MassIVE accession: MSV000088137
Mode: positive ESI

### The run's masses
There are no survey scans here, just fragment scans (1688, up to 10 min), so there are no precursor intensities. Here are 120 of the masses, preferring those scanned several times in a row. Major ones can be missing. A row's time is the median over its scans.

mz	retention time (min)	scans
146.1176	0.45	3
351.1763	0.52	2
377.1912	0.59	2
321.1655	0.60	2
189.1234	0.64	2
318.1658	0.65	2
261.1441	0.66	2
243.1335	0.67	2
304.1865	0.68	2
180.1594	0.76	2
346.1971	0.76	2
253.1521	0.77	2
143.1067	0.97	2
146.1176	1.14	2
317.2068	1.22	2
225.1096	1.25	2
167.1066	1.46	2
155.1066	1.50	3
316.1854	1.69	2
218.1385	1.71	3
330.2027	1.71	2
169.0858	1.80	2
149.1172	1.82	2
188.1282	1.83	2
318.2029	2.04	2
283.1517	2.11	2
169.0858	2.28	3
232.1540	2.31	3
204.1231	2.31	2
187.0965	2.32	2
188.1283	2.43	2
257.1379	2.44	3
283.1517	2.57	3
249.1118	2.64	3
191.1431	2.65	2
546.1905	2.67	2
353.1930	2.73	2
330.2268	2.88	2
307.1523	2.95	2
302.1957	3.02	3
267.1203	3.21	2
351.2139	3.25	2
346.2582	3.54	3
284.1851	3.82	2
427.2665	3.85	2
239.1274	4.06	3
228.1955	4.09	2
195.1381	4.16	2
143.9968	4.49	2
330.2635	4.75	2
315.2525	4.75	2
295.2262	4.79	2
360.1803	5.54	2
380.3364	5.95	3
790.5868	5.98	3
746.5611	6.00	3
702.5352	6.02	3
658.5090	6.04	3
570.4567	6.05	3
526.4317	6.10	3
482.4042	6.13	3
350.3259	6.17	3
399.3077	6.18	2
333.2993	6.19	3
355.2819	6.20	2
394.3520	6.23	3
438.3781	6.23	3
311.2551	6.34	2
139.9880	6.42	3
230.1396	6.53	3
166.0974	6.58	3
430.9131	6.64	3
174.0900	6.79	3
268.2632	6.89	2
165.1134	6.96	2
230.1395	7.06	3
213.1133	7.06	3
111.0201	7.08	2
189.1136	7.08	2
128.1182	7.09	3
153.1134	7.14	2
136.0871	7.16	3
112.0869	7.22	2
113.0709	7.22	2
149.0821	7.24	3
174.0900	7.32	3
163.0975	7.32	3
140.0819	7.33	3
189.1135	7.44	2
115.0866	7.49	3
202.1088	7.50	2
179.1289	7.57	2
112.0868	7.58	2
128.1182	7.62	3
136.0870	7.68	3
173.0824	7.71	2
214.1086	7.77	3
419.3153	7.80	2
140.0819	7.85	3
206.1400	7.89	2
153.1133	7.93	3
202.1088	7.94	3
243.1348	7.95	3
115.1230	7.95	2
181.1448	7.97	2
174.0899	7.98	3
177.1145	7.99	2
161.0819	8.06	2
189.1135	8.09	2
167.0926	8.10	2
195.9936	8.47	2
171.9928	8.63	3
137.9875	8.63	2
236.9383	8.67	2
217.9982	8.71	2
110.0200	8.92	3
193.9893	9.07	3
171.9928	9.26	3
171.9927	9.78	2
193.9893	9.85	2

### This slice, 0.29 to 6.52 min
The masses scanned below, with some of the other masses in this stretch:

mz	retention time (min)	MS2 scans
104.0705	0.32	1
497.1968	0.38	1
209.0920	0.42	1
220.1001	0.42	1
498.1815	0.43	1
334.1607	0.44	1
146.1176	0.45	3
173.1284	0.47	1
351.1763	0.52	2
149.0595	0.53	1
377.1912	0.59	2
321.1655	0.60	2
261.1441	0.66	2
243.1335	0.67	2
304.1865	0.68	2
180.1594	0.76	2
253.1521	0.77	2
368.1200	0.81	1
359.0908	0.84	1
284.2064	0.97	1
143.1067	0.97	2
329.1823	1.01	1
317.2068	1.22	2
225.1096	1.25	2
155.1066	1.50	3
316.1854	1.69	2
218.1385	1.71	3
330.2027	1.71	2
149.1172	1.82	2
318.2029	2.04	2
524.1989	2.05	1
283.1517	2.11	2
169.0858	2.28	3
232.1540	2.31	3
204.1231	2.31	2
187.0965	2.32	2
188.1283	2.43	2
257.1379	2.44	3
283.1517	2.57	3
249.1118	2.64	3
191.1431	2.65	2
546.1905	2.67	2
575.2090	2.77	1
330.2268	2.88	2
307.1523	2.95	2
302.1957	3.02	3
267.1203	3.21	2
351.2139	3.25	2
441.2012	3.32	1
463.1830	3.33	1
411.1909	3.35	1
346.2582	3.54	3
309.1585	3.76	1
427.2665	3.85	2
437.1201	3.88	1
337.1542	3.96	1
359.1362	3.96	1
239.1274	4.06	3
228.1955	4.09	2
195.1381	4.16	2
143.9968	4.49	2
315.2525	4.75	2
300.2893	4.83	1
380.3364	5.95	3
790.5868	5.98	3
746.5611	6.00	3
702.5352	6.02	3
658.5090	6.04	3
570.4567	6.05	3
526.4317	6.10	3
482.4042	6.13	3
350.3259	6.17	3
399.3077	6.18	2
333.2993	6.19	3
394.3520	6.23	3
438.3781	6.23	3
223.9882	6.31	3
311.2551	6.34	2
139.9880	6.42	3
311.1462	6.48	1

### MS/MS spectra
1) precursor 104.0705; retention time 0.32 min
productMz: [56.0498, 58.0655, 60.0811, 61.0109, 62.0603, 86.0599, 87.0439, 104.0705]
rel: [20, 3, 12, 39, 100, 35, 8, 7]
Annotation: Likely N-(2-Hydroxyethyl)acetamide, CC(=O)NCCO (C4H9NO2, [M+H]+).
Peaks: 104.0705 = C4H10NO2+ (precursor); 87.0439 = C4H7O2+ (NH3 lost); 86.0599 = C4H8NO+ (H2O lost); 62.0603 = C2H8NO+ (C2H2O lost); 60.0811 = C3H10N+ (CO2 lost); 56.0498 = C3H6N+ (CH4O2 lost)
Candidates for C4H9NO2 [M+H]+, with the chance of each: 72% N-(2-Hydroxyethyl)acetamide, CC(=O)NCCO; 4% 2-aminoethyl Acetate, CC(=O)OCCN; 24% none of these

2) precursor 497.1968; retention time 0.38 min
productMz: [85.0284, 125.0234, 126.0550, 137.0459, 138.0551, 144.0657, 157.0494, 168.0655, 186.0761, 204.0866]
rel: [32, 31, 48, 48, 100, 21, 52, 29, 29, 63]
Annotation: Ion formula C19H33N2O13+; adduct and structure open. Class: Organooxygen compounds.
Peaks: 204.0866 = C8H14NO5+; 186.0761 = C8H12NO4+; 168.0655 = C8H10NO3+; 157.0494 = C7H9O4+; 144.0657 = C6H10NO3+; 138.0551 = C7H8NO2+; 126.0550 = C6H8NO2+; 125.0234 = C6H5O3+; 85.0284 = C4H5O2+
Candidates for C19H32N2O13 [M+H]+, with the chance of each: 6% (NAG)(NAM)-None, CC(=O)NC1C(OC2C(CO)OC(O)C(NC(C)=O)C2OC(C)C(=O)O)OC(CO)C(O)C1O; 5% beta-MurNAc-(1->4)-GlcpNAc, CC(=O)NC1C(O)OC(CO)C(OC2OC(CO)C(O)C(OC(C)C(=O)O)C2NC(C)=O)C1O; 89% none of these

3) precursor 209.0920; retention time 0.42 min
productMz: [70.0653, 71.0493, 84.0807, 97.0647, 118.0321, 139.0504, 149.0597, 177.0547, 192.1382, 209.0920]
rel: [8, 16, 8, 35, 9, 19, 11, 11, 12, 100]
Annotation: C10H13N2O3+; most likely C10H12N2O3 as [M+H]+. No structure assigned.
Peaks: 209.0920 = C10H13N2O3+ (precursor); 149.0597 = C9H9O2+ (CH4N2O lost); 139.0504 = C6H7N2O2+ (C4H6O lost); 97.0647 = C6H9O+ (C4H4N2O2 lost); 84.0807 = C5H10N+ (C5H3NO3 lost); 71.0493 = C4H7O+ (C6H6N2O2 lost); 70.0653 = C4H8N+ (C6H5NO3 lost)
Candidates for C10H12N2O3 [M+H]+, with the chance of each: 35% 2-(butanoylamino)pyridine-3-carboxylic acid, CCCC(=O)Nc1ncccc1C(=O)O; 3% O=C(C=Cc1c[nH]cn1)OCC=CCO (in silico); 62% none of these

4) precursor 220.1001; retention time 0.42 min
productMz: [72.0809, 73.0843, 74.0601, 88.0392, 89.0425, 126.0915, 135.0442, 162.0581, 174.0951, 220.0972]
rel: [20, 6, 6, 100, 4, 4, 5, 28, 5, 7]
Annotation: C9H18NO3S+; most likely C9H17NO3S as [M+H]+. No structure assigned. Class: Carboxylic acids and derivatives.
Peaks: 174.0951 = C8H16NOS+ (CH2O2 lost); 162.0581 = C6H12NO2S+ (C3H6O lost); 126.0915 = C7H12NO+ (C2H6O2S lost); 88.0392 = C3H6NO2+ (C6H12OS lost); 74.0601 = C3H8NO+ (C6H10O2S lost); 72.0809 = C4H10N+ (C5H8O3S lost)

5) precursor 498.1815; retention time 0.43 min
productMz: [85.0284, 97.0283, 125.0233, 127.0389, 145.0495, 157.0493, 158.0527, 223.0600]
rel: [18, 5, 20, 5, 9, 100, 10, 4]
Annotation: Level 3: related to the [M+NH4]+ ion of Orcinol gentiobioside, Cc1cc(O)cc(OC2OC(COC3OC(CO)C(O)C(O)C3O)C(O)C(O)C2O)c1, with +O2 (+31.9898 Da). 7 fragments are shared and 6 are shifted. That gives C19H28O14 ([M+NH4]+). The scaffold is a hypothesis.
Peaks: 223.0600 = C11H11O5+; 157.0493 = C7H9O4+; 145.0495 = C6H9O4+; 127.0389 = C6H7O3+; 97.0283 = C5H5O2+; 85.0284 = C4H5O2+

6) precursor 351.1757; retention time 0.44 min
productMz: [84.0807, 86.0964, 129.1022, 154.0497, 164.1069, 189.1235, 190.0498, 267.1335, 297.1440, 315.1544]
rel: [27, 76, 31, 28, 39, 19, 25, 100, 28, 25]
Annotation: C14H27N2O8+; most likely C14H26N2O8 as [M+H]+. No structure assigned. Class: Carboxylic acids and derivatives.
Peaks: 315.1544 = C14H23N2O6+ (2 H2O lost); 297.1440 = C14H21N2O5+ (3 H2O lost); 267.1335 = C13H19N2O4+; 190.0498 = C10H8NO3+; 189.1235 = C8H17N2O3+ (C6H10O5 lost); 164.1069 = C10H14NO+; 154.0497 = C7H8NO3+; 129.1022 = C6H13N2O+; 86.0964 = C5H12N+; 84.0807 = C5H10N+
Candidates for C14H26N2O8 [M+H]+, with the chance of each: 10% CC(C)CC(NCC(=O)C(O)C(O)C(O)CO)C(=O)NCC(=O)O (in silico); 3% CC(C)CC(NC(C=O)C(O)C(O)C(O)CO)C(=O)NCC(=O)O (in silico); 87% none of these

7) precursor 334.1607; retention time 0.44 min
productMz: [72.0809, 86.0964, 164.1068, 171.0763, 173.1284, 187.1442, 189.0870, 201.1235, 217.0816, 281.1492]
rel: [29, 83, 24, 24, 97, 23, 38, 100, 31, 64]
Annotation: C13H24N3O7+; most likely C13H23N3O7 as [M+H]+. No structure assigned.
Peaks: 217.0816 = C8H13N2O5+ (C5H11NO2 lost); 201.1235 = C9H17N2O3+ (C4H7NO4 lost); 189.0870 = C7H13N2O4+ (C6H11NO3 lost); 187.1442 = C9H19N2O2+ (C4H5NO5 lost); 173.1284 = C8H17N2O2+ (C5H7NO5 lost); 171.0763 = C7H11N2O3+ (C6H13NO4 lost); 164.1068 = C10H14NO+ (C3H10N2O6 lost); 86.0964 = C5H12N+; 72.0809 = C4H10N+

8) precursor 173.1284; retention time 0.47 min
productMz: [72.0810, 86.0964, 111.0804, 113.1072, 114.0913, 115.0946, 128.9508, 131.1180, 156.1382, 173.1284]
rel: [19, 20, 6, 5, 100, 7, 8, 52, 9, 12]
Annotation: Ion formula C8H17N2O2+; adduct and structure open. Class: Carboxylic acids and derivatives. Possibly formed in the source.
Peaks: 173.1284 = C8H17N2O2+ (precursor); 131.1180 = C6H15N2O+ (C2H2O lost); 114.0913 = C6H12NO+ (C2H5NO lost); 113.1072 = C6H13N2+ (C2H4O2 lost); 111.0804 = C7H11O+ (CH6N2O lost); 86.0964 = C5H12N+ (C3H5NO2 lost); 72.0810 = C4H10N+ (C4H7NO2 lost)

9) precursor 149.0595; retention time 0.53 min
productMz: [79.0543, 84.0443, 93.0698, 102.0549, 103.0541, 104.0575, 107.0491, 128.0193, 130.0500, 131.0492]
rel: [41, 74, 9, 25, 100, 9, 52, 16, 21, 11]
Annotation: C9H9O2+; most likely C9H8O2 as [M+H]+. No structure assigned.
Peaks: 131.0492 = C9H7O+ (H2O lost); 107.0491 = C7H7O+ (C2H2O lost); 103.0541 = C8H7+ (CH2O2 lost); 93.0698 = C7H9+ (C2O2 lost); 79.0543 = C6H7+ (C3H2O2 lost)

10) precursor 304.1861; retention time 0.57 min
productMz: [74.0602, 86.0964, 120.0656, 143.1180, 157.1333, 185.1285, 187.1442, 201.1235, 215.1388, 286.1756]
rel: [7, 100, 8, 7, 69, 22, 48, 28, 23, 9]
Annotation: C13H26N3O5+; most likely C13H25N3O5 as [M+H]+. No structure assigned. Class: Polypeptides.
Peaks: 286.1756 = C13H24N3O4+ (H2O lost); 215.1388 = C10H19N2O3+ (C3H7NO2 lost); 201.1235 = C9H17N2O3+ (C4H9NO2 lost); 187.1442 = C9H19N2O2+ (C4H7NO3 lost); 185.1285 = C9H17N2O2+ (C4H9NO3 lost); 157.1333 = C8H17N2O+ (C5H9NO4 lost); 143.1180 = C7H15N2O+ (C6H11NO4 lost); 120.0656 = C4H10NO3+ (C9H16N2O2 lost); 86.0964 = C5H12N+; 74.0602 = C3H8NO+
Candidates for C13H25N3O5 [M+H]+, with the chance of each: 24% Ile-Ala-Thr, CCC(C)C(N)C(=O)NC(C)C(=O)NC(C(=O)O)C(C)O; 6% Leu-Ala-Thr, CC(C)CC(N)C(=O)NC(C)C(=O)NC(C(=O)O)C(C)O; 70% none of these

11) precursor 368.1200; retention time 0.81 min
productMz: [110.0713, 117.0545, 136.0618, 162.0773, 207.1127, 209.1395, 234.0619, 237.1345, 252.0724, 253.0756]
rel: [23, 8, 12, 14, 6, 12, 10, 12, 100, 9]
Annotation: C14H18N5O7+; most likely C14H17N5O7 as [M+H]+. No structure assigned. Class: Purine nucleosides.
Peaks: 252.0724 = C9H10N5O4+ (C5H8O3 lost); 237.1345 = C11H17N4O2+ (C3HNO5 lost); 234.0619 = C9H8N5O3+ (C5H10O4 lost); 207.1127 = C11H15N2O2+ (C3H3N3O5 lost); 162.0773 = C7H8N5+; 136.0618 = C5H6N5+; 117.0545 = C5H9O3+; 110.0713 = C5H8N3+
Candidates for C14H17N5O7 [M+H]+, with the chance of each: 21% O=C(O)CC(Nc1ncnc2c1ncn2C1CC(O)C(CO)O1)C(=O)O (in silico); 79% none of these

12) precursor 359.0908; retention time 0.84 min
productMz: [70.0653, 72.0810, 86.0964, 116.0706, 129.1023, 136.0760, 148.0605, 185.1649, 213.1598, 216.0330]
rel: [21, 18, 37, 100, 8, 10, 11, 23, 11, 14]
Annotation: C14H19N2O7S+; most likely C14H18N2O7S as [M+H]+. No structure assigned. Class: Carboxylic acids and derivatives.
Peaks: 216.0330 = C8H10NO4S+ (C6H9NO3 lost); 148.0605 = C5H10NO4+; 136.0760 = C8H10NO+; 129.1023 = C6H13N2O+; 116.0706 = C5H10NO2+; 86.0964 = C5H12N+; 72.0810 = C4H10N+; 70.0653 = C4H8N+
Candidates for C14H18N2O7S [M+H]+, with the chance of each: 21% NC(Cc1ccc(OS(=O)(=O)O)cc1)C(=O)N1CCCC1C(=O)O (in silico); 79% none of these

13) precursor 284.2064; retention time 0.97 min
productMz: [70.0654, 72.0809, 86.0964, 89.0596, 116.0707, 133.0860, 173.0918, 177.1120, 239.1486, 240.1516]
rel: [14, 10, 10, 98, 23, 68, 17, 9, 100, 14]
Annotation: Ion formula C12H30NO6+; adduct and structure open. Class: Organooxygen compounds.
Peaks: 239.1486 = C10H23O6+ (C2H7N lost); 133.0860 = C6H13O3+; 89.0596 = C4H9O2+

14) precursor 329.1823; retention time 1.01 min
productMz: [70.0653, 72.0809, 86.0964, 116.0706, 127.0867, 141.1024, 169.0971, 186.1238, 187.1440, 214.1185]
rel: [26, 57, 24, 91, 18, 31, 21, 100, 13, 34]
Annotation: [M+H]+ of C14H24N4O5; a weak lead is Asn-Val-Pro, CC(C)C(NC(=O)C(N)CC(N)=O)C(=O)N1CCCC1C(=O)O or something close to it.
Peaks: 214.1185 = C9H16N3O3+ (C5H9NO2 lost); 187.1440 = C9H19N2O2+ (C5H6N2O3 lost); 186.1238 = C8H16N3O2+ (C6H9NO3 lost); 169.0971 = C8H13N2O2+ (C6H12N2O3 lost); 141.1024 = C7H13N2O+ (C7H12N2O4 lost); 127.0867 = C6H11N2O+; 116.0706 = C5H10NO2+; 86.0964 = C5H12N+; 72.0809 = C4H10N+; 70.0653 = C4H8N+

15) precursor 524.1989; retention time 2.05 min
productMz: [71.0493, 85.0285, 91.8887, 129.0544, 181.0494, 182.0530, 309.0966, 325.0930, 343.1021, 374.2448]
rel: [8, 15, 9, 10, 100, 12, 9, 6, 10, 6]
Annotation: C21H34NO14+; most likely C21H30O14 as [M+NH4]+. No structure assigned.
Peaks: 343.1021 = C15H19O9+ (C6H15NO5 lost); 181.0494 = C9H9O4+; 129.0544 = C6H9O3+; 85.0285 = C4H5O2+; 71.0493 = C4H7O+

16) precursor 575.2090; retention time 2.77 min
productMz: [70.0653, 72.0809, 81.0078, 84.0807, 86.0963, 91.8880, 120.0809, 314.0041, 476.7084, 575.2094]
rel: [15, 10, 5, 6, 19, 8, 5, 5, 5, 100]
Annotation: Fragments with one fitting formula: 120.0809 C8H10N+, 86.0963 C5H12N+, 84.0807 C5H10N+, 72.0809 C4H10N+, 70.0653 C4H8N+.

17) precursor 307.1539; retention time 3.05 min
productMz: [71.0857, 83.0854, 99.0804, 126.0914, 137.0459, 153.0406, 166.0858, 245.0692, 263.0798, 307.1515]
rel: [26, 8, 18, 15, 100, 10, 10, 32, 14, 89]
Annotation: Fragments with one fitting formula: 137.0459 C5H5N4O+, 126.0914 C7H12NO+, 99.0804 C6H11O+, 83.0854 C6H11+, 71.0857 C5H11+.

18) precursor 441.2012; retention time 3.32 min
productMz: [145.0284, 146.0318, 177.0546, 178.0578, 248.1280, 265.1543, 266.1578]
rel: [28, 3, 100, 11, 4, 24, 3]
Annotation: Level 2: Diferuloyl putrescine | C24H28N2O6 | [M+H]+ | COc1cc(C=CC(=O)NCCCCNC(=O)C=Cc2ccc(O)c(OC)c2)ccc1O. Class: Phenols.
Peaks: 265.1543 = C14H21N2O3+ (*NCCCCNC(=O)C=Cc1ccc(O)c(OC)c1); 248.1280 = C14H18NO3+ (*CCCCNC(=O)C=Cc1ccc(O)c(OC)c1); 177.0546 = C10H9O3+ feruloyl acylium; 145.0284 = C9H5O2+

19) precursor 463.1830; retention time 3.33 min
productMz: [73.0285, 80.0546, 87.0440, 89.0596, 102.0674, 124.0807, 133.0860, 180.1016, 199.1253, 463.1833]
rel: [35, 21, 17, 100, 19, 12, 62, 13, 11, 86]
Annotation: Appears at about the same time as scan 18, and the two masses fit one molecule, C24H28N2O6, as [M+H]+ there and [M+Na]+ here. Likely Diferuloyl putrescine, COc1cc(C=CC(=O)NCCCCNC(=O)C=Cc2ccc(O)c(OC)c2)ccc1O (C24H28N2O6, [M+Na]+). Class: Cinnamic acids and derivatives. This ion alone may not settle the call.
Peaks: 463.1833 = C24H28N2NaO6+ (precursor); 180.1016 = C10H14NO2+; 87.0440 = C4H7O2+; 73.0285 = C3H5O2+

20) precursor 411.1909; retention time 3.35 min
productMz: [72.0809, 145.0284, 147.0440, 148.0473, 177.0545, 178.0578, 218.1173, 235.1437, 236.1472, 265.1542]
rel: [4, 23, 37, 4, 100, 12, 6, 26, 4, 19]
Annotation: Likely COc1cc(C=CC(=O)NCCCCNC(=O)C=Cc2ccc(O)cc2)ccc1O (C23H26N2O5, [M+H]+). Class: Cinnamic acids and derivatives.
Peaks: 265.1542 = C14H21N2O3+ (C9H6O2 lost); 235.1437 = C13H19N2O2+ (*NCCCCNC(=O)C=Cc1ccc(O)cc1); 218.1173 = C13H16NO2+ (*CCCCNC(=O)C=Cc1ccc(O)cc1); 177.0545 = C10H9O3+ feruloyl acylium; 147.0440 = C9H7O2+ coumaroyl acylium; 145.0284 = C9H5O2+
Candidates for C23H26N2O5 [M+H]+, with the chance of each: 72% COc1cc(C=CC(=O)NCCCCNC(=O)C=Cc2ccc(O)cc2)ccc1O; 4% Coumaroyl feruloylputrescine, COc1cc(C=CC(=O)N(CCCCN)C(=O)C=Cc2ccc(O)cc2)ccc1O; 24% none of these

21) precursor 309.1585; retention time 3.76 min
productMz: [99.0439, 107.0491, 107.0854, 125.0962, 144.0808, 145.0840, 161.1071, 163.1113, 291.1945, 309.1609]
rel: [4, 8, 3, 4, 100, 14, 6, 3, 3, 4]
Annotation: C19H21N2O2+; most likely C19H20N2O2 as [M+H]+. No structure assigned.
Peaks: 309.1609 = C19H21N2O2+ (precursor); 161.1071 = C10H13N2+ (C9H8O2 lost); 144.0808 = C10H10N+ (C9H11NO2 lost); 107.0491 = C7H7O+; 99.0439 = C5H7O2+

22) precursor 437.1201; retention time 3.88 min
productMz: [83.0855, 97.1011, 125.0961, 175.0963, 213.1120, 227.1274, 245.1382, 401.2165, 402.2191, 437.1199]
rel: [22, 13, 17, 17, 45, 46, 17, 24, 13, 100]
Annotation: Ion formula probably C22H22NaO8+. This ion alone may not settle the call.

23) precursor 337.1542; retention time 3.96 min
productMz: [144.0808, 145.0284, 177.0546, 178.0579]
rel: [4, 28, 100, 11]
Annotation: Likely COc1cc(C=CC(=O)NCCc2c[nH]c3ccccc23)ccc1O (C20H20N2O3, [M+H]+).
Peaks: 177.0546 = C10H9O3+ feruloyl acylium; 145.0284 = C9H5O2+ (C11H16N2O lost)
Candidates for C20H20N2O3 [M+H]+, with the chance of each: 76% COc1cc(C=CC(=O)NCCc2c[nH]c3ccccc23)ccc1O; 24% none of these

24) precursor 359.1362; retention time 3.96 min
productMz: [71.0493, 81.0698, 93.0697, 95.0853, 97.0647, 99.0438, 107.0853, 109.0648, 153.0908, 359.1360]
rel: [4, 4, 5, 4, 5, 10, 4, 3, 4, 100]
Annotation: Appears at about the same time as scan 23, and the two masses fit one molecule, C20H20N2O3, as [M+H]+ there and [M+Na]+ here. Likely COc1cc(C=CC(=O)NCCc2c[nH]c3ccccc23)ccc1O (C20H20N2O3, [M+Na]+). This ion alone may not settle the call.
Peaks: 359.1360 = C20H20N2NaO3+ (precursor); 153.0908 = C9H13O2+; 109.0648 = C7H9O+; 107.0853 = C8H11+; 99.0438 = C5H7O2+; 97.0647 = C6H9O+; 95.0853 = C7H11+; 93.0697 = C7H9+; 81.0698 = C6H9+; 71.0493 = C4H7O+

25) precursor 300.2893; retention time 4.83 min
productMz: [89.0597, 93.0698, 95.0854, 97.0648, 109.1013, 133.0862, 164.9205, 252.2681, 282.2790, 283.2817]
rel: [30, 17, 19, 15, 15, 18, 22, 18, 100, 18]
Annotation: C18H38NO2+; most likely C18H37NO2 as [M+H]+. No structure assigned.
Peaks: 282.2790 = C18H36NO+ (H2O lost); 252.2681 = C17H34N+ (CH4O2 lost); 109.1013 = C8H13+; 97.0648 = C6H9O+; 95.0854 = C7H11+; 93.0698 = C7H9+

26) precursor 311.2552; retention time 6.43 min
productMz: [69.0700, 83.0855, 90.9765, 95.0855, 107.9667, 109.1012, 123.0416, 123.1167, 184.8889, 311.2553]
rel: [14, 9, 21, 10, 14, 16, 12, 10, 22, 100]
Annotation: C17H36NaO3+; most likely C17H36O3 as [M+Na]+. No structure assigned. Class: Organooxygen compounds. This ion alone may not settle the call.
Peaks: 311.2553 = C17H36NaO3+ (precursor); 123.1167 = C9H15+; 109.1012 = C8H13+; 95.0855 = C7H11+; 83.0855 = C6H11+; 69.0700 = C5H9+

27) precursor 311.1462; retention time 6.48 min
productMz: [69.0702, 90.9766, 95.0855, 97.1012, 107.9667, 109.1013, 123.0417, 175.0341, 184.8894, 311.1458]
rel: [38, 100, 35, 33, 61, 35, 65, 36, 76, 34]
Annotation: Ion formula probably C14H24NaO6+. The call may need more than this one scan.
Peaks: 311.1458 = C14H24NaO6+ (precursor); 123.0417 = C5H8NaO2+ (C9H16O4 lost); 109.1013 = C8H13+; 97.1012 = C7H13+; 95.0855 = C7H11+; 69.0702 = C5H9+

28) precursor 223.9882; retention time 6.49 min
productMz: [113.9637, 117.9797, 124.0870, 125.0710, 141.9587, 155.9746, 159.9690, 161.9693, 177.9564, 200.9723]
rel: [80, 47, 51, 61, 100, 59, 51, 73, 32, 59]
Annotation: Likely inorganic or metal-containing ion.

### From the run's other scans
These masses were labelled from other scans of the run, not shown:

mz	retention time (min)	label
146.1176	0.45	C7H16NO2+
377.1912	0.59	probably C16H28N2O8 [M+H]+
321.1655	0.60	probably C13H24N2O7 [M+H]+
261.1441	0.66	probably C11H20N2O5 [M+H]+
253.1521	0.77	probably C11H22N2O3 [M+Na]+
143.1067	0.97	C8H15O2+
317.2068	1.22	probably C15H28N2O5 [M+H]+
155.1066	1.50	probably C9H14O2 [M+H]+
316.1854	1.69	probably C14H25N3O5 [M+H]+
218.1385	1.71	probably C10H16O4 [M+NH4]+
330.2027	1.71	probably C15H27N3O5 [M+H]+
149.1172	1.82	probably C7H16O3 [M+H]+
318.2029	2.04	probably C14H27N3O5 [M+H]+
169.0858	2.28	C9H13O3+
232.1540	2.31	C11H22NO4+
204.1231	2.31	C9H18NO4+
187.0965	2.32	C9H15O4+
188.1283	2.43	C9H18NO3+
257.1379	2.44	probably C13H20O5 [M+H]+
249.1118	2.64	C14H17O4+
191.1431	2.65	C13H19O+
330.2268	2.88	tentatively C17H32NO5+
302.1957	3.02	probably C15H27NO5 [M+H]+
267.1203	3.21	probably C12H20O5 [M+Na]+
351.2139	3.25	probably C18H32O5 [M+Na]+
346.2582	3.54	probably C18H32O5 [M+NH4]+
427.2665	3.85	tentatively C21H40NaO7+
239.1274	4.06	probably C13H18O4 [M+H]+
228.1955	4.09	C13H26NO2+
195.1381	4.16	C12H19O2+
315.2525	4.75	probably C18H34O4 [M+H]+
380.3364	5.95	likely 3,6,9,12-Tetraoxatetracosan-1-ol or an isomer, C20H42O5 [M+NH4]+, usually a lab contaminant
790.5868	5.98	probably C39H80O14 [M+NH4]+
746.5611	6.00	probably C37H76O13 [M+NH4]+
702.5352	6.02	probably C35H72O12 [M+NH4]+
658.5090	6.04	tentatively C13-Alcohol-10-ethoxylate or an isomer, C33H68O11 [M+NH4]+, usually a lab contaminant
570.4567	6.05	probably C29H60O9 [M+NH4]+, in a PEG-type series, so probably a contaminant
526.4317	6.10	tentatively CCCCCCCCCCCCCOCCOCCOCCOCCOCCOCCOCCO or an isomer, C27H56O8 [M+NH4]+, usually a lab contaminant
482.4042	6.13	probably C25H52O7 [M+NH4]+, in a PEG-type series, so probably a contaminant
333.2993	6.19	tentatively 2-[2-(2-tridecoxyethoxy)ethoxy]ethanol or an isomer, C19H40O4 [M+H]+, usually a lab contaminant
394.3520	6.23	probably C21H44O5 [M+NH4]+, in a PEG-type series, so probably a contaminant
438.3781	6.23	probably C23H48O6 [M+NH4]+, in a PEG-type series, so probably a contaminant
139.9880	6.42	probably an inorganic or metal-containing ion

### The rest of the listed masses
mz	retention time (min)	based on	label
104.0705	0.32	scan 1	likely N-(2-Hydroxyethyl)acetamide, C4H9NO2 [M+H]+
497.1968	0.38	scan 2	C19H33N2O13+
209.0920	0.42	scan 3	probably C10H12N2O3 [M+H]+
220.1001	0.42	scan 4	probably C9H17NO3S [M+H]+
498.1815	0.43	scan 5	probably C19H28O14 [M+NH4]+
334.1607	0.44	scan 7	probably C13H23N3O7 [M+H]+
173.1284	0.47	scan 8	C8H17N2O2+
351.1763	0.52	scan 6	probably C14H26N2O8 [M+H]+
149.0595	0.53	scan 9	probably C9H8O2 [M+H]+
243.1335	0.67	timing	probably [M+H-H2O]+ of the molecule that gives 261.1441 (C11H20N2O5)
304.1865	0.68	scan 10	probably C13H25N3O5 [M+H]+
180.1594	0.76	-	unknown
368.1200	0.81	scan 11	probably C14H17N5O7 [M+H]+
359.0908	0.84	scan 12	probably C14H18N2O7S [M+H]+
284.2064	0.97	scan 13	C12H30NO6+
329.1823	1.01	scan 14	tentatively Asn-Val-Pro or an isomer, C14H24N4O5 [M+H]+
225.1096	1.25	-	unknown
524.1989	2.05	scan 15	probably C21H30O14 [M+NH4]+
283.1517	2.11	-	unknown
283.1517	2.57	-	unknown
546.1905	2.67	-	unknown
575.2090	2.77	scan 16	unknown
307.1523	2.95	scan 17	unknown
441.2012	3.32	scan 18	putatively Diferuloyl putrescine, C24H28N2O6 [M+H]+
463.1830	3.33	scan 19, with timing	probably [M+Na]+ of the molecule that gives 441.2012 (putatively Diferuloyl putrescine)
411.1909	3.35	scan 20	likely COc1cc(C=CC(=O)NCCCCNC(=O)C=Cc2ccc(O)cc2)ccc1O, C23H26N2O5 [M+H]+
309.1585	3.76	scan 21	probably C19H20N2O2 [M+H]+
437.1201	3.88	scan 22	tentatively C22H22NaO8+
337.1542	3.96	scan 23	likely COc1cc(C=CC(=O)NCCc2c[nH]c3ccccc23)ccc1O, C20H20N2O3 [M+H]+
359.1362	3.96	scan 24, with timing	probably [M+Na]+ of the molecule that gives 337.1542 (likely COc1cc(C=CC(=O)NCCc2c[nH]c3ccccc23)ccc1O)
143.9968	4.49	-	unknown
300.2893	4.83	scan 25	probably C18H37NO2 [M+H]+
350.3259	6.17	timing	probably [M+NH4]+ of the molecule that gives 333.2993 (tentatively 2-[2-(2-tridecoxyethoxy)ethoxy]ethanol or an isomer), usually a lab contaminant
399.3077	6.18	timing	probably [M+Na]+ of the molecule that gives 394.3520 (C21H44O5), in a PEG-type series, so probably a contaminant
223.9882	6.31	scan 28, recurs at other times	probably an inorganic or metal-containing ion (perhaps background, or a peak's tail)
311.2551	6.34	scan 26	probably C17H36O3 [M+Na]+
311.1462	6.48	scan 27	tentatively C14H24NaO6+

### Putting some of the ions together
- At 0.66 min, 2 masses probably come from one molecule, C11H20N2O5: 261.1441 [M+H]+ and 243.1335 [M+H-H2O]+.
- At 3.32 min, 2 masses probably come from one molecule, putatively Diferuloyl putrescine (C24H28N2O6): 441.2012 [M+H]+ and 463.1830 [M+Na]+.
- At 3.96 min, 2 masses probably come from one molecule, likely COc1cc(C=CC(=O)NCCc2c[nH]c3ccccc23)ccc1O (C20H20N2O3): 337.1542 [M+H]+ and 359.1362 [M+Na]+.
- At 6.19 min, 2 masses probably come from one molecule, tentatively 2-[2-(2-tridecoxyethoxy)ethoxy]ethanol or an isomer (C19H40O4), usually a lab contaminant: 333.2993 [M+H]+ and 350.3259 [M+NH4]+.
- At 6.23 min, 2 masses probably come from one molecule, C21H44O5, in a PEG-type series, so probably a contaminant: 394.3520 [M+NH4]+ and 399.3077 [M+Na]+.